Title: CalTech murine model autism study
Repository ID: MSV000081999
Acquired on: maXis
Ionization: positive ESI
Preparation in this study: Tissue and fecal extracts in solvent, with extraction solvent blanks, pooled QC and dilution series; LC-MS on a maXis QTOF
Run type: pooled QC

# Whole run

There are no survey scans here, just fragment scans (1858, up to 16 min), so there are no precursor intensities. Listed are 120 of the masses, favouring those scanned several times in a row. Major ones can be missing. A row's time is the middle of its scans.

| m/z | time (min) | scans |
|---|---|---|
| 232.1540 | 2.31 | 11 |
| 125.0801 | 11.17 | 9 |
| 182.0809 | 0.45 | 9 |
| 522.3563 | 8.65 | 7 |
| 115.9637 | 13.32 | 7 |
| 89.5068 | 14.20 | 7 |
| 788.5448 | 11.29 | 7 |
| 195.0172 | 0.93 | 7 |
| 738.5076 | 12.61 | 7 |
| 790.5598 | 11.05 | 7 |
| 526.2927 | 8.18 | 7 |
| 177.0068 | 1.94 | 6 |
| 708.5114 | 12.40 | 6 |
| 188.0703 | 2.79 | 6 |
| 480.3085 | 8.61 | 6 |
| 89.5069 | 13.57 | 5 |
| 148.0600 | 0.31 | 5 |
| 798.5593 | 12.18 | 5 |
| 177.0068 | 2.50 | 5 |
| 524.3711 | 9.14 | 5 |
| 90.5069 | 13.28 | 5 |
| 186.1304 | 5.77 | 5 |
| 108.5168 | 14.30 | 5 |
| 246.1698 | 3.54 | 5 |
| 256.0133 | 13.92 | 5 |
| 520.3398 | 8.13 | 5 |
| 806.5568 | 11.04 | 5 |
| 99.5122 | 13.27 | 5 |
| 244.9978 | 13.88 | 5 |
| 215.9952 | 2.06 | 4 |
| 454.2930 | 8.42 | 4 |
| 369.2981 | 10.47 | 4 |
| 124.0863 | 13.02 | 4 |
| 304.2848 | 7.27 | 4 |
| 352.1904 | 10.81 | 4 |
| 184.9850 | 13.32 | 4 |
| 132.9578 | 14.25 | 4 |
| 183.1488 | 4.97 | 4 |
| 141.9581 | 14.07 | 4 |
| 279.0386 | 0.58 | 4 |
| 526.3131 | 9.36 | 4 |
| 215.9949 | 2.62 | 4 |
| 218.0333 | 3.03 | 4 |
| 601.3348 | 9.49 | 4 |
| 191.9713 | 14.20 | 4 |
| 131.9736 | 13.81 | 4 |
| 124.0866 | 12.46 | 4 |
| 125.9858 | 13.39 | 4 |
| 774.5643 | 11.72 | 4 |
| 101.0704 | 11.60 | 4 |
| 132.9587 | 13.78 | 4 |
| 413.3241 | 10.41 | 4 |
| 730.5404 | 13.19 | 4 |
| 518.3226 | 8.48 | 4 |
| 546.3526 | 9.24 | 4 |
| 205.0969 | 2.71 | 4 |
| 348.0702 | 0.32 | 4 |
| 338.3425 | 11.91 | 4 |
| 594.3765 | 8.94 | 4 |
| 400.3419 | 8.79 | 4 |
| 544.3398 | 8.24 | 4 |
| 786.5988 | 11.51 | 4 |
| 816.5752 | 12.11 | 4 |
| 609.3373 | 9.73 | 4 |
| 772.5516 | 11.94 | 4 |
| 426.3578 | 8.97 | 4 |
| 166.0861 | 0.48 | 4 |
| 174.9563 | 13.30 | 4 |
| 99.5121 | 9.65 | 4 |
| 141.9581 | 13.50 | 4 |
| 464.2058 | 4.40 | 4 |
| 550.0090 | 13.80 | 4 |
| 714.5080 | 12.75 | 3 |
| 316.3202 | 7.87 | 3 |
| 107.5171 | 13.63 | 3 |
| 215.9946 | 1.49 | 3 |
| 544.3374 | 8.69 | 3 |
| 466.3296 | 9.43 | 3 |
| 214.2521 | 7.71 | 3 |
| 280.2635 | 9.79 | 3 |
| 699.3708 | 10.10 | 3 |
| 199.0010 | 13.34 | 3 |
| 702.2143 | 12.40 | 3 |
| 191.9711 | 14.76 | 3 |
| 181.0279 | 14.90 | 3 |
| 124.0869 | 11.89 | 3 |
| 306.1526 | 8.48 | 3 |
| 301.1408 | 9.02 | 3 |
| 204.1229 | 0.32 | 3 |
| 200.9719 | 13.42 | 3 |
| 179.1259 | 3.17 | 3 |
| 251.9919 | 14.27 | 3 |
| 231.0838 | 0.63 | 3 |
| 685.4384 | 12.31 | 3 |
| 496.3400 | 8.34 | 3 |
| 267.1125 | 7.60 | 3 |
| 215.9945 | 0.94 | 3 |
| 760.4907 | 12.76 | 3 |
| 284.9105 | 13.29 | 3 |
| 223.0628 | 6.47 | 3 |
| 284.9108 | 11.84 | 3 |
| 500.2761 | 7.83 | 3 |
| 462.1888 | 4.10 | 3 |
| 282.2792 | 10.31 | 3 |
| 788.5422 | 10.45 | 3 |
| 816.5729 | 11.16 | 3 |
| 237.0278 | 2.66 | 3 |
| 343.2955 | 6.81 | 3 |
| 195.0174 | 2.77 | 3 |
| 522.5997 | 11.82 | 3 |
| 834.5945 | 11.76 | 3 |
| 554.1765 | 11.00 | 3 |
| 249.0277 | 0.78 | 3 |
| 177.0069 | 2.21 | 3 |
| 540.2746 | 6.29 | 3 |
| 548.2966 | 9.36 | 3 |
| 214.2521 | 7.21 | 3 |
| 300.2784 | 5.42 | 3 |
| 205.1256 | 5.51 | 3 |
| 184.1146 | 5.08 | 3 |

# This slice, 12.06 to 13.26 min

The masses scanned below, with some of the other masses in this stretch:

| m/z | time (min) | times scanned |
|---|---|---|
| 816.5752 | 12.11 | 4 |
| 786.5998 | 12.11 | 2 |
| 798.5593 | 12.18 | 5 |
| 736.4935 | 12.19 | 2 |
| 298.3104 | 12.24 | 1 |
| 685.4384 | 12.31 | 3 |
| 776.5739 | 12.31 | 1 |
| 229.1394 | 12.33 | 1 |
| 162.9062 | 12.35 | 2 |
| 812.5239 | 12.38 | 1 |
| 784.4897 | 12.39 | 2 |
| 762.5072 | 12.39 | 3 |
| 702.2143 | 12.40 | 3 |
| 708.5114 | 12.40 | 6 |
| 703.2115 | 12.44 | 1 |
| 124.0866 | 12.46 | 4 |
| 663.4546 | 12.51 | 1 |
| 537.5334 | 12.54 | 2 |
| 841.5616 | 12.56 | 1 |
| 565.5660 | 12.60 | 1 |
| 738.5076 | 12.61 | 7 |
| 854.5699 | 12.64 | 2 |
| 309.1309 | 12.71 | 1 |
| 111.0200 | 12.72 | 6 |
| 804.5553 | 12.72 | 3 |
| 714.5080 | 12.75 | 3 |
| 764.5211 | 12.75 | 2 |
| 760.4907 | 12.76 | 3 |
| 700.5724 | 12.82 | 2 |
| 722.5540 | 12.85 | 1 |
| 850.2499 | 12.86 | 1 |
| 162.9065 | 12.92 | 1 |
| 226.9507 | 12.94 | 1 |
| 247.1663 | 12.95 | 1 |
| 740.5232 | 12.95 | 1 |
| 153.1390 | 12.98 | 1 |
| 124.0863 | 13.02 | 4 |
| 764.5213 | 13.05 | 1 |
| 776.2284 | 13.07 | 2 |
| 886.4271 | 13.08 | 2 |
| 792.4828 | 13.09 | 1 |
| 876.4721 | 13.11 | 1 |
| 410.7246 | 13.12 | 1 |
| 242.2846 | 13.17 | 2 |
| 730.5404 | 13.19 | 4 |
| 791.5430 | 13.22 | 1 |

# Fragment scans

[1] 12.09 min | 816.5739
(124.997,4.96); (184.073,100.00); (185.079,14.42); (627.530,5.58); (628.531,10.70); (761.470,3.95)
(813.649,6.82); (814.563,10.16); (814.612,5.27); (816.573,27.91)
Likely the lipid PC 36:3;O2 (C44H82NO10P, [M+H]+).
Peak assignments:
184.073: C5H15NO4P+
628.531: C40H70NO4+
816.573: C44H83NO10P+ precursor

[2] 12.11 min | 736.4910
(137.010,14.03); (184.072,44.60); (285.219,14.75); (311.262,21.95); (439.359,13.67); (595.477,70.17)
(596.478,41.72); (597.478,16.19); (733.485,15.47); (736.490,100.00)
Ion formula probably C41H71NO8P+.

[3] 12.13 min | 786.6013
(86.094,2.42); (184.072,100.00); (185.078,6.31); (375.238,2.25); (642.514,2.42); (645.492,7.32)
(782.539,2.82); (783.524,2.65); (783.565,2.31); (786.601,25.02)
Fragments are those of a phosphatidylcholine. Mass fits PC 36:2, C44H84NO8P, as [M+H]+.
Peak assignments:
184.072: C5H15NO4P+
786.601: C44H85NO8P+ precursor

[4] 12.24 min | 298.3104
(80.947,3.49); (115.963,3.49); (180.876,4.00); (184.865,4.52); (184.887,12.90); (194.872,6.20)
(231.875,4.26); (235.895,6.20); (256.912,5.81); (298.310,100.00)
Ion formula probably C19H40NO+.

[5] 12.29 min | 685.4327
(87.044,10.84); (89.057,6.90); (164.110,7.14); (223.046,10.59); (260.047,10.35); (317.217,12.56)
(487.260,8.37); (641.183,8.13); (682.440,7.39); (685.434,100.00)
Ion formula probably C42H63NaO4P+. Another ion of the same compound would help confirm this.

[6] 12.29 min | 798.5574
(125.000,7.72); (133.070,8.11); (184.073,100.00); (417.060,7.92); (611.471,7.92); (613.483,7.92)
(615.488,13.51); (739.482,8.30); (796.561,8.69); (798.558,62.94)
This mass peaks at the same time as that of scan 1, and together they fit one molecule, C44H82NO10P, as [M+H]+ there and [M+H-H2O]+ here. From this scan alone: Likely the lipid PC 36:4;O (C44H80NO9P, [M+H]+). This scan alone may not settle the call.
Peak assignments:
125.000: C2H6O4P+
184.073: C5H15NO4P+
615.488: C39H68O3P+
798.558: C44H81NO9P+ precursor

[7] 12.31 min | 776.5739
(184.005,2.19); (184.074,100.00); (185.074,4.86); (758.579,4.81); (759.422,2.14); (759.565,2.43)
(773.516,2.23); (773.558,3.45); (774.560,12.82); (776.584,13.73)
Ion formula probably C42H83NO9P+. This scan alone may not settle the call.
Peak assignments:
184.074: C5H15NO4P+
776.584: C42H83NO9P+ precursor

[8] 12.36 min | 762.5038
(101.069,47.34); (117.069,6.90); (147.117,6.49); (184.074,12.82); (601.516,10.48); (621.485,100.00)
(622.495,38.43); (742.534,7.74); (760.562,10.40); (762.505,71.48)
The ion is C43H73NO8P+. Class: Glycerophospholipids.
Peak assignments:
117.069: C9H9+
147.117: C11H15+
601.516: C39H69O4+
621.485: C41H65O4+
622.495: C37H69NO4P+
762.505: C43H73NO8P+ precursor

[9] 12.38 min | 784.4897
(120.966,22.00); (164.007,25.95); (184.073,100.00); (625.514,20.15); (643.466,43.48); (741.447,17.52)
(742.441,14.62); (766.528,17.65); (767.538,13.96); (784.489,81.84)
The ion is C43H72NNaO8P+. Class: Glycerophospholipids. Another ion of the same compound would help confirm this.
Peak assignments:
164.007: C2H8NNaO4P+
741.447: C41H67NaO8P+ (loss of C2H5N)
742.441: C40H66NNaO8P+ (loss of C3H6)
784.489: C43H72NNaO8P+ precursor

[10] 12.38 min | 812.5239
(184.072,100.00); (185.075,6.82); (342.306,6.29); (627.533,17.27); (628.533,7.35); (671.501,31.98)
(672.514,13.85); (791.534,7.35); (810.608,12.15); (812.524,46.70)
Ion formula probably C47H75NO8P+. Class: Glycerophospholipids.
Peak assignments:
184.072: C5H15NO4P+
627.533: C41H71O4+
671.501: C45H67O4+
812.524: C47H75NO8P+ precursor

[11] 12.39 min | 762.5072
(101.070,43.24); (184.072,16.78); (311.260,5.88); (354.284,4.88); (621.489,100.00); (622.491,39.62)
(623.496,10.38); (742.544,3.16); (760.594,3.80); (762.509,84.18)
The ion is C43H73NO8P+. Class: Glycerophospholipids.
Peak assignments:
184.072: C5H15NO4P+
621.489: C41H65O4+
762.509: C43H73NO8P+ precursor

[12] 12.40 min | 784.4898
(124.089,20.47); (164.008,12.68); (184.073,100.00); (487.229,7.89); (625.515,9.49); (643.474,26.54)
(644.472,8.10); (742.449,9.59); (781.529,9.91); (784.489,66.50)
The ion is C43H72NNaO8P+. Class: Glycerophospholipids. Another ion of the same compound would help confirm this.
Peak assignments:
164.008: C2H8NNaO4P+
644.472: C37H68NNaO4P+
784.489: C43H72NNaO8P+ precursor

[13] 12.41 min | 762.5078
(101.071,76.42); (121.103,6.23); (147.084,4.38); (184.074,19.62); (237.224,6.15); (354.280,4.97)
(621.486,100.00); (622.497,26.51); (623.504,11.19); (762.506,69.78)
The ion is C43H73NO8P+. Class: Glycerophospholipids.
Peak assignments:
184.074: C5H15NO4P+
354.280: C24H36NO+
621.486: C41H65O4+
622.497: C37H69NO4P+
623.504: C41H67O4+
762.506: C43H73NO8P+ precursor

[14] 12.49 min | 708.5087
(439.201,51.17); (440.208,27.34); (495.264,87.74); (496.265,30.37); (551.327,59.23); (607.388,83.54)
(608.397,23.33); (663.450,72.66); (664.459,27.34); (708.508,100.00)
Neutral losses: C2H7N to 663.450. No formula scored well. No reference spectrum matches.

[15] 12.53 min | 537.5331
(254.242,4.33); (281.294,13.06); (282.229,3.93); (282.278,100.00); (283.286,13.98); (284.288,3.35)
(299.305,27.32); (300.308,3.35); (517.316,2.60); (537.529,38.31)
[M+H]+ of C34H68N2O2; a weak lead is N-[2-(hexadecanoylamino)ethyl]hexadecanamide, CCCCCCCCCCCCCCCC(=O)NCCNC(=O)CCCCCCCCCCCCCCC or something close to it. Class: Fatty Acyls.
Peak assignments:
281.294: C18H37N2+
282.278: C18H36NO+
299.305: C18H39N2O+
537.529: C34H69N2O2+ precursor
Possible structures for C34H68N2O2 [M+H]+ (probability):
N-[2-(hexadecanoylamino)ethyl]hexadecanamide, CCCCCCCCCCCCCCCC(=O)NCCNC(=O)CCCCCCCCCCCCCCC 0.47
none of these 0.53

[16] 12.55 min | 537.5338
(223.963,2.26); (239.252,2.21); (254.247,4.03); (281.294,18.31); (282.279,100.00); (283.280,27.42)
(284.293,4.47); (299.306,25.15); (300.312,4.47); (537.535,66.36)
C34H69N2O2+; most likely C34H68N2O2 as [M+H]+. No structure assigned. Class: Fatty Acyls.
Peak assignments:
254.247: C16H32NO+
281.294: C18H37N2+
282.279: C18H36NO+
284.293: C18H38NO+
299.306: C18H39N2O+
537.535: C34H69N2O2+ precursor
Possible structures for C34H68N2O2 [M+H]+ (probability):
N-[2-(hexadecanoylamino)ethyl]hexadecanamide, CCCCCCCCCCCCCCCC(=O)NCCNC(=O)CCCCCCCCCCCCCCC 0.47
none of these 0.53

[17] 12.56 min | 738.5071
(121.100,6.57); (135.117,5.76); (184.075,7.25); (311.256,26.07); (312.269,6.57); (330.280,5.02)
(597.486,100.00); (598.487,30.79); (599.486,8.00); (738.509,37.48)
The ion is C41H73NO8P+. Class: Glycerophospholipids.
Peak assignments:
121.100: C9H13+
135.117: C10H15+
184.075: C12H10NO+
311.256: C19H35O3+
312.269: C22H34N+
330.280: C22H36NO+
597.486: C39H65O4+
738.509: C41H73NO8P+ precursor

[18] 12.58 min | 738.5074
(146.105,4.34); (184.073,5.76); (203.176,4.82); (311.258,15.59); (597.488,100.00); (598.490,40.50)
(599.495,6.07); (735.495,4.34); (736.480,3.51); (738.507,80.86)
The ion is C41H73NO8P+. Class: Glycerophospholipids.
Peak assignments:
184.073: C5H15NO4P+
311.258: C19H35O3+
597.488: C39H65O4+
738.507: C41H73NO8P+ precursor

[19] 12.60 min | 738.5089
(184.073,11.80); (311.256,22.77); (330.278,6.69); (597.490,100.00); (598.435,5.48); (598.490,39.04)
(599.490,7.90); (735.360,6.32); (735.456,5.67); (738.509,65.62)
The ion is C41H73NO8P+. Class: Glycerophospholipids.
Peak assignments:
184.073: C5H15NO4P+
311.256: C19H35O3+
330.278: C22H36NO+
597.490: C39H65O4+

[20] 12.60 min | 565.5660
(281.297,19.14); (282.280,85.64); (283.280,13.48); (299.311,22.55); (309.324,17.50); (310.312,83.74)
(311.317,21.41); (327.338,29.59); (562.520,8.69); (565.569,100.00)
[M+H]+ of C36H72N2O2; a weak lead is N-[2-(hexadecanoylamino)ethyl]octadecanamide, CCCCCCCCCCCCCCCCCC(=O)NCCNC(=O)CCCCCCCCCCCCCCC or something close to it.
Peak assignments:
282.280: C18H36NO+
309.324: C20H41N2+
310.312: C20H40NO+
327.338: C20H43N2O+
565.569: C36H73N2O2+ precursor

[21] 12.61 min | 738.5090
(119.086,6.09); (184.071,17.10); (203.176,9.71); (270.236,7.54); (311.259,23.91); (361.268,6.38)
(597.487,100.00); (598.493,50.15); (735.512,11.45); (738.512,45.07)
The ion is C41H73NO8P+. Class: Glycerophospholipids.
Peak assignments:
119.086: C9H11+
311.259: C19H35O3+
597.487: C39H65O4+
598.493: C35H69NO4P+
738.512: C41H73NO8P+ precursor

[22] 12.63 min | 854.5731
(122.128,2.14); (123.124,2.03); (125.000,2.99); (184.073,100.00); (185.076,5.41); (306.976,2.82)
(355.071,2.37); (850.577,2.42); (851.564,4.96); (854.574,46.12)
phosphatidylcholine; PC 42:10; C50H80NO8P; [M+H]+.
Peak assignments:
184.073: C5H15NO4P+
854.574: C50H81NO8P+ precursor

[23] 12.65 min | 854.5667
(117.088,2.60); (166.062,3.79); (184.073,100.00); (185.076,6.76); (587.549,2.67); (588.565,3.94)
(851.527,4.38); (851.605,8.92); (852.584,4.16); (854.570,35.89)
Ion formula probably C50H81NO8P+. Class: Glycerophospholipids.
Peak assignments:
184.073: C5H15NO4P+
854.570: C50H81NO8P+ precursor

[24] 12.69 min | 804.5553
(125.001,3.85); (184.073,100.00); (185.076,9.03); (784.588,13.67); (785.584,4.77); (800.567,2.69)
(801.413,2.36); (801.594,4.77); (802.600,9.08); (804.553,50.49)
[M+H]+ of PC 38:7, C46H78NO8P (rule-based lipid annotation).
Peak assignments:
184.073: C5H15NO4P+
804.553: C46H79NO8P+ precursor

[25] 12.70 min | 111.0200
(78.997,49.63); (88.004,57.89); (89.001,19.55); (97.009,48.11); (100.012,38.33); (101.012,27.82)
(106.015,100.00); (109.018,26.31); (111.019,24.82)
Ion formula probably C2H8O3P+. This scan alone may not settle the call. Some main peaks are unassigned, so the spectrum may be mixed.

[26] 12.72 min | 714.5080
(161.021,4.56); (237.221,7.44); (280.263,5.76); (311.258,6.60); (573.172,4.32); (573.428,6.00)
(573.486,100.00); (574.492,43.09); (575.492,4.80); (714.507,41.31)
PE 34:3, C39H72NO8P, [M+H]+; phosphatidylethanolamine by its class-specific fragments. Only the total of carbons and double bonds is known.
Peak assignments:
161.021: C2H10O6P+
237.221: C16H29O+
280.263: C18H34NO+
311.258: C19H35O3+
573.428: C32H62O6P+
573.486: C37H65O4+
714.507: C39H73NO8P+ precursor

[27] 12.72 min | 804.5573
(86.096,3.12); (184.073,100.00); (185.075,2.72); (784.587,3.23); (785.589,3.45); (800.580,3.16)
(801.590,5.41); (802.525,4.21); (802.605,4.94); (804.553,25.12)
Fragments are those of a phosphatidylcholine. Mass fits PC 38:7, C46H78NO8P, as [M+H]+.
Peak assignments:
184.073: C5H15NO4P+
804.553: C46H79NO8P+ precursor

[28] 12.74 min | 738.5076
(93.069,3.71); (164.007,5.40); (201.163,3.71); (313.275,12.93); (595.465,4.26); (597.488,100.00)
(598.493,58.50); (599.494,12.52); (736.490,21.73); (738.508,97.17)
PE 36:5, C41H72NO8P, [M+H]+; phosphatidylethanolamine by its class-specific fragments. Sum composition; the individual chains are not resolved.
Peak assignments:
597.488: C39H65O4+
598.493: C35H69NO4P+
738.508: C41H73NO8P+ precursor

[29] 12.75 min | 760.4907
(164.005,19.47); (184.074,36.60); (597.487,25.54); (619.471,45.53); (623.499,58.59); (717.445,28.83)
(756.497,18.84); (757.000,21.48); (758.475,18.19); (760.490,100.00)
The ion is C41H72NNaO8P+. Class: Glycerophospholipids. Another ion of the same compound would help confirm this.
Peak assignments:
623.499: C39H68NaO4+
717.445: C39H67NaO8P+ (loss of C2H5N)
760.490: C41H72NNaO8P+ precursor

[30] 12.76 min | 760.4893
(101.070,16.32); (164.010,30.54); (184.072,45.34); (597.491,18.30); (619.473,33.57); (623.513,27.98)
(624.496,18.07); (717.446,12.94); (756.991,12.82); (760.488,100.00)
Ion formula probably C41H72NNaO8P+.
Peak assignments:
623.513: C38H72O4P+
717.446: C39H67NaO8P+ (loss of C2H5N)
760.488: C41H72NNaO8P+ precursor

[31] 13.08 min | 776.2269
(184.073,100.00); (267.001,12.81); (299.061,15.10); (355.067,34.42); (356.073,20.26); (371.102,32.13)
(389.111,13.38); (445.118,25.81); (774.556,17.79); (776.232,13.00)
Likely siloxane background ion. This scan alone may not settle the call.

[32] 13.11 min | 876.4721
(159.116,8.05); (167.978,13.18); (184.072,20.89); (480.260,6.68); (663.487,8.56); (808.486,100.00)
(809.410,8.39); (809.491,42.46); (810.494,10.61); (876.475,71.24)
No formula scored well. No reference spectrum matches.

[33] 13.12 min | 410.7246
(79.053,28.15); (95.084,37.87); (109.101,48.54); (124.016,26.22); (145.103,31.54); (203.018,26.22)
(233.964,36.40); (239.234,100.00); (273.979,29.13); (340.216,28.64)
No formula scored well. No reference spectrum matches.

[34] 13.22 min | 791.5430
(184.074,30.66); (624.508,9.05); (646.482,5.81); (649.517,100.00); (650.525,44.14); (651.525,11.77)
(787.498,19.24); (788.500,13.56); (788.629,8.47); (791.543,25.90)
Ion formula probably C45H77NO8P+. The selected precursor is its M+1 isotope peak.

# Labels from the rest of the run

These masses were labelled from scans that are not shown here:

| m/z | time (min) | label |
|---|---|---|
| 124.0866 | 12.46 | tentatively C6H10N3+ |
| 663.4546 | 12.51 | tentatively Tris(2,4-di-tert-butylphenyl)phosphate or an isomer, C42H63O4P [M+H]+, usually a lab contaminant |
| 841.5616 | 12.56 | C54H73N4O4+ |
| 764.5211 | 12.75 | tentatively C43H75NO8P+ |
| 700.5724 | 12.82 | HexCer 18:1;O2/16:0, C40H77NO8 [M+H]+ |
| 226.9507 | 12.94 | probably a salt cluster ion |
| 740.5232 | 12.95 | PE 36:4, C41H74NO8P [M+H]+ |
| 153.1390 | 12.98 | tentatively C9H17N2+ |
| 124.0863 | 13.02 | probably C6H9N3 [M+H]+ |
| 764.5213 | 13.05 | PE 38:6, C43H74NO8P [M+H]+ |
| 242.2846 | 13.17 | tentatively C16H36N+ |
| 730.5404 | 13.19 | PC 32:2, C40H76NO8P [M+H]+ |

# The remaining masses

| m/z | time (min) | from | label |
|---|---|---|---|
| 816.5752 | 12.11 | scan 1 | likely PC 36:3;O2, C44H82NO10P [M+H]+ |
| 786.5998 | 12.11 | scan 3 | PC 36:2, C44H84NO8P [M+H]+ |
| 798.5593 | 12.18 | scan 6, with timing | likely PC 36:4;O, C44H80NO9P [M+H]+, though it may just be [M+H-H2O]+ of the molecule that gives 816.5752 (likely PC 36:3;O2) |
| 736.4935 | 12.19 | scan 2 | tentatively C41H71NO8P+ |
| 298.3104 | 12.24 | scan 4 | tentatively C19H40NO+ |
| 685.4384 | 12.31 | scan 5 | tentatively C42H63NaO4P+ |
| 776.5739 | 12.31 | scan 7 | tentatively C42H83NO9P+ |
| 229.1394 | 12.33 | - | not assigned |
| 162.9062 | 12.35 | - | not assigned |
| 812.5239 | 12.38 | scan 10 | tentatively C47H75NO8P+ |
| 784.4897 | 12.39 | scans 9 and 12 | probably C43H72NNaO8P+ |
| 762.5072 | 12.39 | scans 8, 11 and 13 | C43H73NO8P+ |
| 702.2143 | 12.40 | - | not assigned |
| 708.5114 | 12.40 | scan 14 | not assigned |
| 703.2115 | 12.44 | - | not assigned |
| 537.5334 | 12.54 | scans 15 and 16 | tentatively N-[2-(hexadecanoylamino)ethyl]hexadecanamide or an isomer, C34H68N2O2 [M+H]+, usually a lab contaminant |
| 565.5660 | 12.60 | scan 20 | tentatively N-[2-(hexadecanoylamino)ethyl]octadecanamide or an isomer, C36H72N2O2 [M+H]+, usually a lab contaminant |
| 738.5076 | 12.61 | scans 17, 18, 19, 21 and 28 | PE 36:5, C41H72NO8P [M+H]+ |
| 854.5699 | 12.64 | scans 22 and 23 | PC 42:10, C50H80NO8P [M+H]+ |
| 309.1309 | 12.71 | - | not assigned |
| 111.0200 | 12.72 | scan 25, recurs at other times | tentatively C2H8O3P+ (the spectrum may be mixed) (perhaps background, or a peak's tail) |
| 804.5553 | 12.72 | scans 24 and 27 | PC 38:7, C46H78NO8P [M+H]+ |
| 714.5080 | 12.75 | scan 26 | PE 34:3, C39H72NO8P [M+H]+ |
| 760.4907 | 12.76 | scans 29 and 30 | probably C41H72NNaO8P+ |
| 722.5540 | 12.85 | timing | probably [M+Na]+ of the molecule that gives 700.5724 (HexCer 18:1;O2/16:0) |
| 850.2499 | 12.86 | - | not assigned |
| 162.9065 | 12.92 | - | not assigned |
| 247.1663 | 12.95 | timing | probably [2M+H]+ of the molecule that gives 124.0863 (C6H9N3) |
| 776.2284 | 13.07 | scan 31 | probably a siloxane background ion |
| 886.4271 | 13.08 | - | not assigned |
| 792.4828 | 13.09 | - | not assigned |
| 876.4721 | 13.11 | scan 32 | not assigned |
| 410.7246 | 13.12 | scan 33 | not assigned |
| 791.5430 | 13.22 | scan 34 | perhaps an isotope peak of C45H77NO8P+ |

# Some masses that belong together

- At 12.82 min, 2 masses probably come from one molecule, HexCer 18:1;O2/16:0 (C40H77NO8): 700.5724 [M+H]+ and 722.5540 [M+Na]+.
- At 13.02 min, 2 masses probably come from one molecule, C6H9N3: 124.0863 [M+H]+ and 247.1663 [2M+H]+.